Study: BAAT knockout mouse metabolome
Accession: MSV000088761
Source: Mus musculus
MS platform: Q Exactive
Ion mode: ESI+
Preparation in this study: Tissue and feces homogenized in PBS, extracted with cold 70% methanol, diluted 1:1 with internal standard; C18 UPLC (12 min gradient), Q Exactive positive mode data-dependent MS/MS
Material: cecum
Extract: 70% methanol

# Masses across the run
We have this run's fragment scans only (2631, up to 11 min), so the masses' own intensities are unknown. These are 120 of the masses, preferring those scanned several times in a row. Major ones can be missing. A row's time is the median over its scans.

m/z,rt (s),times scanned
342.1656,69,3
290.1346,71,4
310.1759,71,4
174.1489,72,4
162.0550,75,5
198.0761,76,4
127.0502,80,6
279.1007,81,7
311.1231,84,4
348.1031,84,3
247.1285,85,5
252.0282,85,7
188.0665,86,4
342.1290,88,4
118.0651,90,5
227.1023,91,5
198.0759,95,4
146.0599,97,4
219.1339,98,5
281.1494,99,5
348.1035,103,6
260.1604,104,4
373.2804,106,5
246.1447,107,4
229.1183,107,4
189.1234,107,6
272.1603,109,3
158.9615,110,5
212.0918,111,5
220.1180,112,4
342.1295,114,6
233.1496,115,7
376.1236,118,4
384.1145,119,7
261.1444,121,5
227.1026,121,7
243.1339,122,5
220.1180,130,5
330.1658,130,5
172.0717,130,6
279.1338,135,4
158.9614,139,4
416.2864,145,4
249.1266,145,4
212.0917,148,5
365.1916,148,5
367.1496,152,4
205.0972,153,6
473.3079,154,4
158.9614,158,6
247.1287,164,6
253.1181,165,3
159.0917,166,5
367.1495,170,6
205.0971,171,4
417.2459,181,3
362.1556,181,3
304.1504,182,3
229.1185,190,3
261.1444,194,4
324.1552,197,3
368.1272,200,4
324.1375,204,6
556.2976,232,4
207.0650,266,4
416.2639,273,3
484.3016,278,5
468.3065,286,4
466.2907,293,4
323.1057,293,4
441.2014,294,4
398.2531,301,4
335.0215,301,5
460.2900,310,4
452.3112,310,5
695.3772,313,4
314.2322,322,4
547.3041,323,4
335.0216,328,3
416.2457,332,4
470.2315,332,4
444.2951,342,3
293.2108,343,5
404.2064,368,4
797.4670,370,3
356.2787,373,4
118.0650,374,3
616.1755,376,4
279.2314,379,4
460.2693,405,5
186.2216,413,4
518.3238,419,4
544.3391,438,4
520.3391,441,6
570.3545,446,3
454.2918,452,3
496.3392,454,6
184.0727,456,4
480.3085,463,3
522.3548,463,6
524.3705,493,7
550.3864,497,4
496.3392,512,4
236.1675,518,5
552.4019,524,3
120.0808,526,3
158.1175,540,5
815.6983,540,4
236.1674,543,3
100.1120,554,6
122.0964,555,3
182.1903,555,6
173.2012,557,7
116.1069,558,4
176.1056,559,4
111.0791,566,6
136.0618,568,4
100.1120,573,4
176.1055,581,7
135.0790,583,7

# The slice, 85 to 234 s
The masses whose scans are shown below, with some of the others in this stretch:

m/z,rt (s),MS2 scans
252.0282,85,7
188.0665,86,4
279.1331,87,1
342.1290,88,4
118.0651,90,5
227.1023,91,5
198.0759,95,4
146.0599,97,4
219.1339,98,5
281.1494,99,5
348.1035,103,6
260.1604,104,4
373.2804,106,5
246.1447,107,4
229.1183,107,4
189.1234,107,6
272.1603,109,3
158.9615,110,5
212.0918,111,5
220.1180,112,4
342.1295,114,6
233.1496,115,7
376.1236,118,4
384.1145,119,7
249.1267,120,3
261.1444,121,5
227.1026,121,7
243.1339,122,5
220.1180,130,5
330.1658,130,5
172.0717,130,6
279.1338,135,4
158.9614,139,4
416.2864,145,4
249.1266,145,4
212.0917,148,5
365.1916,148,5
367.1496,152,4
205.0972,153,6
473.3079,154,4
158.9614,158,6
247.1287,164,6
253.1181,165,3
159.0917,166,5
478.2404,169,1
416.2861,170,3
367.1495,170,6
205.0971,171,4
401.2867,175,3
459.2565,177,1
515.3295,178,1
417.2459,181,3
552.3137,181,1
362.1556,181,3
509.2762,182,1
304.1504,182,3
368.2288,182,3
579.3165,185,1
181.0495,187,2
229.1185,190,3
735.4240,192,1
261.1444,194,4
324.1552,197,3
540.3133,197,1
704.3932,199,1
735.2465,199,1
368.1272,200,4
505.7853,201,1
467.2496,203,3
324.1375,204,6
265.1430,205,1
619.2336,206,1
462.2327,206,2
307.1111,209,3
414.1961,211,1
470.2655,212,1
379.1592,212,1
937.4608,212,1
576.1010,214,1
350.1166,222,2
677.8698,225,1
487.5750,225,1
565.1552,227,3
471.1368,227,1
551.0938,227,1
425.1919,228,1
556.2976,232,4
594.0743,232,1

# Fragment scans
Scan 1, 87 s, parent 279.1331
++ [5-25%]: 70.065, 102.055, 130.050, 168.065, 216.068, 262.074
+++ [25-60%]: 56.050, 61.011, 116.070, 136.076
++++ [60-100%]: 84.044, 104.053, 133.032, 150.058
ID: Tentative composition C14H19N2O4+. A better scan would help confirm this.

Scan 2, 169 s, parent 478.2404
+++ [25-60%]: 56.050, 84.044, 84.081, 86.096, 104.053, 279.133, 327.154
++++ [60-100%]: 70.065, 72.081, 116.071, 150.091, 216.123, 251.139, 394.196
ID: Small ions: 150.091 C9H12NO+, 116.071 C5H10NO2+, 84.081 C5H10N+, 72.081 C4H10N+, 70.065 C4H8N+. Often a marker: 84.081 (lysine or pipecolate immonium), 70.065 (proline immonium); isomers are possible. Formula: undetermined. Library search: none.

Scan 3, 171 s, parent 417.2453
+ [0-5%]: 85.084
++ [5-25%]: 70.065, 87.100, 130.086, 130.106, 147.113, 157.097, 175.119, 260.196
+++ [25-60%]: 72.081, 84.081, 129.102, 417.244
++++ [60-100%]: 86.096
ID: Peaks explained: 147.113 C6H15N2O2+, 130.086 C6H12NO2+, 129.102 C6H13N2O+, 86.096 C5H12N+, 84.081 C5H10N+, 72.081 C4H10N+. Likely formula C17H32N6O6 ([M+H]+, ion C17H33N6O6+). Class: Polypeptides.

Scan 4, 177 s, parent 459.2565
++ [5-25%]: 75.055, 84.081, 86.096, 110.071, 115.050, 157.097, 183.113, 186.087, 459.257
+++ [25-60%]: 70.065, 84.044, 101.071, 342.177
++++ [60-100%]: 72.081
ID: Peaks explained: 84.044 C4H6NO+, 72.081 C4H10N+. Likely formula C19H34N6O7 ([M+H]+, ion C19H35N6O7+).
Structure candidates for C19H34N6O7 [M+H]+, most likely first:
  CC(C)C(N)C(=O)NCC(=O)NCC(=O)NC(CCC(N)=O)C(=O)NC(C(=O)O)C(C)C (in silico) 20%
  other 80%

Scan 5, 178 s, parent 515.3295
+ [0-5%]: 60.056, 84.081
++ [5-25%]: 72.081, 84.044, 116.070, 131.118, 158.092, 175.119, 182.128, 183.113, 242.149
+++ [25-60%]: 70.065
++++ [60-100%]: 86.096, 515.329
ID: Tentative composition C22H43N8O6+.

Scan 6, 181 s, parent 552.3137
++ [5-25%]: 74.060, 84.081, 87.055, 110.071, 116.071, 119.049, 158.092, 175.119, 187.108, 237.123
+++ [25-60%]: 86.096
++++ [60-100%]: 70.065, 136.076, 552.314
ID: Likely formula C25H41N7O7 ([M+H]+, ion C25H42N7O7+). Class: Polypeptides.

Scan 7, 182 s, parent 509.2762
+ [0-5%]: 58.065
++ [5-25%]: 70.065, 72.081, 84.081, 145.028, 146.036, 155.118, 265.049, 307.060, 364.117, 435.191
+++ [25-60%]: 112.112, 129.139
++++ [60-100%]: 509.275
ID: Fragments: 129.139 C7H17N2+, 112.112 C7H14N+. Tentative composition C28H37N4O5+.

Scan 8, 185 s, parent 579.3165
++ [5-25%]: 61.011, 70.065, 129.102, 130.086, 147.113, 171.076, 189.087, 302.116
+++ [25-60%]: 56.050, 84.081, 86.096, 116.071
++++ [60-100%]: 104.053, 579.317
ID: Small ions: 130.086 C6H12NO2+, 116.071 C5H10NO2+, 86.096 C5H12N+, 84.081 C5H10N+, 56.050 C3H6N+. Often a marker: 86.096 (leucine or isoleucine immonium), 84.081 (lysine or pipecolate immonium); isomers are possible. Formula: undetermined. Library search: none.

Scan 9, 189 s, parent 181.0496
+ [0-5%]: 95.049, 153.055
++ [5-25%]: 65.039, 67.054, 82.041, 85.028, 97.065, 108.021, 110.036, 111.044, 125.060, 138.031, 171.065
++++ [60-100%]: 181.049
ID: Neutral losses: CO to 153.055, C3H2O3 to 95.049. Fragment formulas: 125.060 C7H9O2+, 111.044 C6H7O2+, 97.065 C6H9O+, 85.028 C4H5O2+, 67.054 C5H7+, 65.039 C5H5+. [M+H-H2O]+ of C9H10O5, probably Syringic acid, COc1cc(C(=O)O)cc(OC)c1O. Class: Benzene and substituted derivatives.
Structure candidates for C9H10O5 [M+H-H2O]+, most likely first:
  Syringic acid, COc1cc(C(=O)O)cc(OC)c1O 73%
  3-Hydroxy-4,5-dimethoxybenzoic acid, COc1cc(C(=O)O)cc(O)c1OC 5%
  other 22%

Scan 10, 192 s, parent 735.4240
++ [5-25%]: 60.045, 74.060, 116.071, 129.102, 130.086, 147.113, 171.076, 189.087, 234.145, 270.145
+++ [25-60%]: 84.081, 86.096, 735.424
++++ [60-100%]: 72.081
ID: Assigned ions: 86.096 C5H12N+, 84.081 C5H10N+, 72.081 C4H10N+. Tentative composition C31H59N8O12+.

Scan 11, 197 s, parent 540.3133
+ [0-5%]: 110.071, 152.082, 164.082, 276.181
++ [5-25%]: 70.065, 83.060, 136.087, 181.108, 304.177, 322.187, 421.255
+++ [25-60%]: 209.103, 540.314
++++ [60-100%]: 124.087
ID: Likely formula C24H41N7O7 ([M+H]+, ion C24H42N7O7+). Class: Polypeptides.

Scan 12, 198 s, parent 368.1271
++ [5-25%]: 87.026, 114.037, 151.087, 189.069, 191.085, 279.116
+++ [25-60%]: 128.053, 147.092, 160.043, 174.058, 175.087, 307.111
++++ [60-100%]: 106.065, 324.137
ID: Neutral losses: CO2 to 324.137. Tentatively CC1(C)SC(C(NC(=O)C(N)c2ccccc2)C(=O)O)NC1C(=O)O or a related isomer (C16H21N3O5S, [M+H]+).

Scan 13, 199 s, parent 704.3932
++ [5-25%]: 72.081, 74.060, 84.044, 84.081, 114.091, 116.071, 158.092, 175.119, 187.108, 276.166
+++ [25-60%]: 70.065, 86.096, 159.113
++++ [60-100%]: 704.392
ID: Small ions: 159.113 C7H15N2O2+, 158.092 C6H12N3O2+, 86.096 C5H12N+, 72.081 C4H10N+, 70.065 C4H8N+. Often a marker: 86.096 (leucine or isoleucine immonium), 70.065 (proline immonium); isomers are possible. Candidate ion formulas, none certain: C28H58N5O15+, score 0.17. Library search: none.

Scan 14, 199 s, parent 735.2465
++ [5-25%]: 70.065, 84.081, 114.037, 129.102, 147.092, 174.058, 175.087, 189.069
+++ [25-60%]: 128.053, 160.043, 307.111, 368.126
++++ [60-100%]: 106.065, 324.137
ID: Elutes with scan 12, and together they fit one molecule, C16H21N3O5S, as [M+H]+ there and [2M+H]+ here. So this ion is probably C32H43N6O10S2+.

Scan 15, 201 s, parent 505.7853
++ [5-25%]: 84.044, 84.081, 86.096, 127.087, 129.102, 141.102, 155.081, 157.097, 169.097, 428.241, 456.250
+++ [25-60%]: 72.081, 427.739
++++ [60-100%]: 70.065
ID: Neutral losses: C6H6 to 427.739. Small ions: 127.087 C6H11N2O+, 86.096 C5H12N+, 84.081 C5H10N+, 72.081 C4H10N+, 70.065 C4H8N+. Often a marker: 84.081 (lysine or pipecolate immonium), 70.065 (proline immonium); isomers are possible. Formula: undetermined. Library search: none.

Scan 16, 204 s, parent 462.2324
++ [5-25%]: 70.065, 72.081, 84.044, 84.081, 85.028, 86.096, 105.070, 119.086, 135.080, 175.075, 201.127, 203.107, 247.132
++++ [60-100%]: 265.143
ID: Tentatively dihydrophaseic acid 4-O-glucoside, CC(C=CC1(O)C2(C)COC1(C)CC(OC1OC(CO)C(O)C(O)C1O)C2)=CC(=O)O or a related isomer (C21H32O10, [M+NH4]+). Class: Prenol lipids.

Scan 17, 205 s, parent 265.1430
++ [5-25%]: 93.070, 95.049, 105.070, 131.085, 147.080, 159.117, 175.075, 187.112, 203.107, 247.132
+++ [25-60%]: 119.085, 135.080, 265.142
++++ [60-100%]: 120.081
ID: Neutral losses: H2O to 247.132, C6H10O4 to 119.085. Small ions: 159.117 C12H15+, 135.080 C9H11O+, 120.081 C8H10N+, 119.085 C9H11+, 105.070 C8H9+. Often a marker: 120.081 (phenylalanine immonium); isomers are possible. Formula: undetermined. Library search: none.

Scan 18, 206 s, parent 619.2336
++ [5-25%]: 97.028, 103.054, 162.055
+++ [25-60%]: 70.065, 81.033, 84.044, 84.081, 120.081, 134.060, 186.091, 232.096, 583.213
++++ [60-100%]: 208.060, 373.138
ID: Neutral losses: 2 H2O to 583.213. Small ions: 120.081 C8H10N+, 84.081 C5H10N+, 84.044 C4H6NO+, 81.033 C5H5O+, 70.065 C4H8N+. Often a marker: 120.081 (phenylalanine immonium), 84.081 (lysine or pipecolate immonium), 84.044 (glutamate or glutamine fragment); isomers are possible. Formula: undetermined. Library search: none.

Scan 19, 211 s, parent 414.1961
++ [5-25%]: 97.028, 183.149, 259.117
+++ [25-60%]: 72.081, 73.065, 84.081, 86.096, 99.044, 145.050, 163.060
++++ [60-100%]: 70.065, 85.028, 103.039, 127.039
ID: Small ions: 145.050 C6H9O4+, 127.039 C6H7O3+, 103.039 C4H7O3+, 85.028 C4H5O2+, 70.065 C4H8N+. Often a marker: 70.065 (proline immonium); isomers are possible. Formula: undetermined. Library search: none.

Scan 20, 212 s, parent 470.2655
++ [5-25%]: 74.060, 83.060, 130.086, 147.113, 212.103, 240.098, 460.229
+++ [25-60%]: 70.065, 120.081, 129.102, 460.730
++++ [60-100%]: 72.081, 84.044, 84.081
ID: Small ions: 120.081 C8H10N+, 84.081 C5H10N+, 84.044 C4H6NO+, 72.081 C4H10N+, 70.065 C4H8N+. Often a marker: 120.081 (phenylalanine immonium), 84.081 (lysine or pipecolate immonium), 84.044 (glutamate or glutamine fragment); isomers are possible. Formula: undetermined. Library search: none.

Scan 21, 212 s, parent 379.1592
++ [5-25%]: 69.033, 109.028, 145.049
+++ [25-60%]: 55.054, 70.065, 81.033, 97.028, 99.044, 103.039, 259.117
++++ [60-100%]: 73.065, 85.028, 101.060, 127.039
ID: Neutral losses: C12H20O10 to 55.054. Small ions: 127.039 C6H7O3+, 101.060 C5H9O2+, 97.028 C5H5O2+, 85.028 C4H5O2+, 73.065 C4H9O+. Formula: undetermined. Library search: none.

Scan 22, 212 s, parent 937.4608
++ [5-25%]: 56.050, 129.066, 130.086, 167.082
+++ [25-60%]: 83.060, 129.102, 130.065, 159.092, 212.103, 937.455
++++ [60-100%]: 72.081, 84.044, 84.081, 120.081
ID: Assigned product ions: 159.092 C10H11N2+, 129.102 C6H13N2O+, 120.081 C8H10N+, 84.081 C5H10N+, 84.044 C4H6NO+, 72.081 C4H10N+. Tentative composition C53H61N8O8+.

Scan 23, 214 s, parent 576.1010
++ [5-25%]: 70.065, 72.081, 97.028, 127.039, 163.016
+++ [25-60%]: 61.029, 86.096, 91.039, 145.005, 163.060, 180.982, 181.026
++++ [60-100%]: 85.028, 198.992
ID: Small ions: 163.060 C6H11O5+, 91.039 C3H7O3+, 86.096 C5H12N+, 85.028 C4H5O2+, 61.029 C2H5O2+. Often a marker: 163.060 (hexose oxonium), 86.096 (leucine or isoleucine immonium); isomers are possible. Formula: undetermined. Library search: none.

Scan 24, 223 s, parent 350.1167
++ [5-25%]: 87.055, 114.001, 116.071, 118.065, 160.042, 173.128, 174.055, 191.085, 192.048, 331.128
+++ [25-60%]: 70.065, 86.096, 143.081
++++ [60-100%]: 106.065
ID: Tentatively Ampicillin, CC1(C)SC2C(NC(=O)C(N)c3ccccc3)C(=O)N2C1C(=O)O or a related isomer (C16H19N3O4S, [M+H]+).

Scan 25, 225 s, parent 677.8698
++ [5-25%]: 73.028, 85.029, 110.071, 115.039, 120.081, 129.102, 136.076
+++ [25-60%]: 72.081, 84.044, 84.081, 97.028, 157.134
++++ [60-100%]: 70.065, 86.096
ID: Small ions: 97.028 C5H5O2+, 86.096 C5H12N+, 84.081 C5H10N+, 84.044 C4H6NO+, 70.065 C4H8N+. Often a marker: 86.096 (leucine or isoleucine immonium), 84.081 (lysine or pipecolate immonium), 84.044 (glutamate or glutamine fragment); isomers are possible. Formula: undetermined. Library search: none.

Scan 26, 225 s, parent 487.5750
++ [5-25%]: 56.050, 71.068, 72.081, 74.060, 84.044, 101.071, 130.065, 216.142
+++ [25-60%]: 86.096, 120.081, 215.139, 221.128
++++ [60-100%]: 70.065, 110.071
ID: Small ions: 120.081 C8H10N+, 110.071 C5H8N3+, 86.096 C5H12N+, 74.060 C3H8NO+, 70.065 C4H8N+. Often a marker: 120.081 (phenylalanine immonium), 110.071 (histidine immonium), 86.096 (leucine or isoleucine immonium); isomers are possible. Formula: undetermined. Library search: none.

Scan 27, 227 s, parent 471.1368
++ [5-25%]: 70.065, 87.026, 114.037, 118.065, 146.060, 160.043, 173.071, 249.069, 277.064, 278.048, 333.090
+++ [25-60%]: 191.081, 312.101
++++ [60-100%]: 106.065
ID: Likely formula C19H26N4O6S2 ([M+H]+, ion C19H27N4O6S2+).
Structure candidates for C19H26N4O6S2 [M+H]+, most likely first:
  CC1(C)SC(C(NC(=O)C(N)c2ccccc2)C(=O)NC(CS)C(=O)O)NC1C(=O)O (in silico) 19%
  other 81%

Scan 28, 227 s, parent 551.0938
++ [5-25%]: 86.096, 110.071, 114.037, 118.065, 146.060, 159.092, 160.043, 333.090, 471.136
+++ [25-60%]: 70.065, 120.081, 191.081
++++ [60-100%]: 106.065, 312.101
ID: Neutral losses: SO3 to 471.136. Small ions: 120.081 C8H10N+, 118.065 C8H8N+, 106.065 C7H8N+, 86.096 C5H12N+, 70.065 C4H8N+. Often a marker: 120.081 (phenylalanine immonium), 86.096 (leucine or isoleucine immonium), 70.065 (proline immonium); isomers are possible. Candidate ion formulas, none certain: C27H23N2O7S2+, score 0.08. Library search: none.

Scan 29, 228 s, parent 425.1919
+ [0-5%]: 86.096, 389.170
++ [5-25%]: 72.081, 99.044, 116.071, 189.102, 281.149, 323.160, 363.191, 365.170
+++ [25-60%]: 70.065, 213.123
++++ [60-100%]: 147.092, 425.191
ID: Neutral losses: C2H4O2 to 365.170. Peaks explained: 147.092 C9H11N2+, 70.065 C4H8N+. Tentative composition C20H29N2O8+.

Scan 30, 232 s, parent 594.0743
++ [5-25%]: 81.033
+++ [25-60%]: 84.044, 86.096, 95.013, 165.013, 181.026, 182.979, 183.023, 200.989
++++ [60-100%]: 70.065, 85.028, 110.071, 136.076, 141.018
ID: Small ions: 141.018 C6H5O4+, 136.076 C8H10NO+, 110.071 C5H8N3+, 85.028 C4H5O2+, 70.065 C4H8N+. Often a marker: 136.076 (tyrosine immonium), 110.071 (histidine immonium), 70.065 (proline immonium); isomers are possible. Candidate ion formulas, none certain: C26H20N5O8S2+, score 0.10. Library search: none.

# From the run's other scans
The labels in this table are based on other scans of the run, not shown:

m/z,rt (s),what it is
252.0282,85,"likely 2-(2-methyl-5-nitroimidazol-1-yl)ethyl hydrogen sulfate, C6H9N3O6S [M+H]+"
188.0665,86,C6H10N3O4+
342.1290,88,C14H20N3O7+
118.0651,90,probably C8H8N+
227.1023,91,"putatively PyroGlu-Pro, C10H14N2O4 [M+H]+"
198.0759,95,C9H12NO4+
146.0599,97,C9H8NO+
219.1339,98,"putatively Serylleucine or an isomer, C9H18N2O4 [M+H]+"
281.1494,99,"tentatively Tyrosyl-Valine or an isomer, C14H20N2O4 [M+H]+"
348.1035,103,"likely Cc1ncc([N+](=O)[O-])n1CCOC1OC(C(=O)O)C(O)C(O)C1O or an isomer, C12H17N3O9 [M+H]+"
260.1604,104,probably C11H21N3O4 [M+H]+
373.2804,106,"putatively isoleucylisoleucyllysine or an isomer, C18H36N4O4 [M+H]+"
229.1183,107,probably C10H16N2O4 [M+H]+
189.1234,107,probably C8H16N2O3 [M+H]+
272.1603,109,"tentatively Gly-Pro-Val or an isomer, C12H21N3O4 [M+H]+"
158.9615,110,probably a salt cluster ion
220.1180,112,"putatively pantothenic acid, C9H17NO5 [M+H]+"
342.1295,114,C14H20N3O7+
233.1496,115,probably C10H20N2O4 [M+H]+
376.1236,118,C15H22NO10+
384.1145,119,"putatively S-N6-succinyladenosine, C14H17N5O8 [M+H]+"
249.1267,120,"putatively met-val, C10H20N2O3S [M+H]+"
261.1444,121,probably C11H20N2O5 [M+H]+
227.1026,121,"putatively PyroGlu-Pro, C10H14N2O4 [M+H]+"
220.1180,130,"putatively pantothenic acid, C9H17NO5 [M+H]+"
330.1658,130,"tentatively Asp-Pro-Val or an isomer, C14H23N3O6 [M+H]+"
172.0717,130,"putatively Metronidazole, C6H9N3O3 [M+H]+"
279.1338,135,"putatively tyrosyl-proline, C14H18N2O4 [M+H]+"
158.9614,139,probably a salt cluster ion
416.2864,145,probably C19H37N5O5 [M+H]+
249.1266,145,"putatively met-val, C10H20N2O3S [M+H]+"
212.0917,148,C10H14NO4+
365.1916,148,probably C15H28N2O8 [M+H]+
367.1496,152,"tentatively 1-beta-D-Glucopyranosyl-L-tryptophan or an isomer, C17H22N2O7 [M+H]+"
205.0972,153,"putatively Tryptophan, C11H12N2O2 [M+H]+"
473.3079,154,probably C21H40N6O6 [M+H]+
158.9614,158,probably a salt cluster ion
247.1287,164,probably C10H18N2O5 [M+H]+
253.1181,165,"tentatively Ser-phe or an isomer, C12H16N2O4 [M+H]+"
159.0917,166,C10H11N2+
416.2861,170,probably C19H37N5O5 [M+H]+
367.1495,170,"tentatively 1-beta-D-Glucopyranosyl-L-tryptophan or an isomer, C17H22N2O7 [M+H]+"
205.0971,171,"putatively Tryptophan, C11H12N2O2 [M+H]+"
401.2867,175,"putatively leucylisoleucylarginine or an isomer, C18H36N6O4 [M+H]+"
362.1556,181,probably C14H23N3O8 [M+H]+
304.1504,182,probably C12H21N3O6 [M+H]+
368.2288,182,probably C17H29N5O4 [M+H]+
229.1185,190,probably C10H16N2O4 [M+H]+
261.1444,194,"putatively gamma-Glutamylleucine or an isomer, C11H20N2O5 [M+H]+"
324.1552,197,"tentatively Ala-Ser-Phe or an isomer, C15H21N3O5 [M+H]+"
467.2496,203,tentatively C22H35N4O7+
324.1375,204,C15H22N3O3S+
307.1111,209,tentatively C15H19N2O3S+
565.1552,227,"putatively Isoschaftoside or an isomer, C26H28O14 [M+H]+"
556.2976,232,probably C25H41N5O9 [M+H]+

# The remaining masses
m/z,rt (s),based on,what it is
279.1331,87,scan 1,tentatively C14H19N2O4+
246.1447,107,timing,probably [M+NH4]+ of the molecule that gives 229.1183 (C10H16N2O4)
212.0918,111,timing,probably [M+H-NH3]+ of the molecule that gives 229.1183 (C10H16N2O4)
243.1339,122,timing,probably [M+H-H2O]+ of the molecule that gives 261.1444 (C11H20N2O5)
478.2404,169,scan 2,not assigned
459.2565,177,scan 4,probably C19H34N6O7 [M+H]+
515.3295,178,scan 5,tentatively C22H43N8O6+
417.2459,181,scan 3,probably C17H32N6O6 [M+H]+
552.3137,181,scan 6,probably C25H41N7O7 [M+H]+
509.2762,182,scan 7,tentatively C28H37N4O5+
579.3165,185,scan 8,not assigned
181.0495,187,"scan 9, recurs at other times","likely Syringic acid, C9H10O5 [M+H-H2O]+ (perhaps background, or a peak's tail)"
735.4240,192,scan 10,tentatively C31H59N8O12+
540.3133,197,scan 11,probably C24H41N7O7 [M+H]+
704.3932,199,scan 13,not assigned
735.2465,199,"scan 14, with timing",probably [2M+H]+ of the molecule that gives 368.1272 (C16H21N3O5S)
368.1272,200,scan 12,"tentatively CC1(C)SC(C(NC(=O)C(N)c2ccccc2)C(=O)O)NC1C(=O)O or an isomer, C16H21N3O5S [M+H]+"
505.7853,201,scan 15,not assigned
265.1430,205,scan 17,not assigned
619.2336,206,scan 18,not assigned
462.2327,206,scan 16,"tentatively dihydrophaseic acid 4-O-glucoside or an isomer, C21H32O10 [M+NH4]+"
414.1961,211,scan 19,not assigned
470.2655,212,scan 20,not assigned
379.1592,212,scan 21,not assigned
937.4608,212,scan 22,tentatively C53H61N8O8+
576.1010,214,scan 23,not assigned
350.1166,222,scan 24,"tentatively Ampicillin or an isomer, C16H19N3O4S [M+H]+"
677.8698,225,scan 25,not assigned
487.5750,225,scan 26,not assigned
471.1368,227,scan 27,probably C19H26N4O6S2 [M+H]+
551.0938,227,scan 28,not assigned
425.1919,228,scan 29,tentatively C20H29N2O8+
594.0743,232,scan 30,not assigned

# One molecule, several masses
- At 107 s, 3 masses probably come from one molecule, C10H16N2O4: 229.1183 [M+H]+, 246.1447 [M+NH4]+ and 212.0918 [M+H-NH3]+.
- At 121 s, 2 masses probably come from one molecule, C11H20N2O5: 261.1444 [M+H]+ and 243.1339 [M+H-H2O]+.
- At 200 s, 2 masses probably come from one molecule, tentatively CC1(C)SC(C(NC(=O)C(N)c2ccccc2)C(=O)O)NC1C(=O)O or an isomer (C16H21N3O5S): 368.1272 [M+H]+ and 735.2465 [2M+H]+.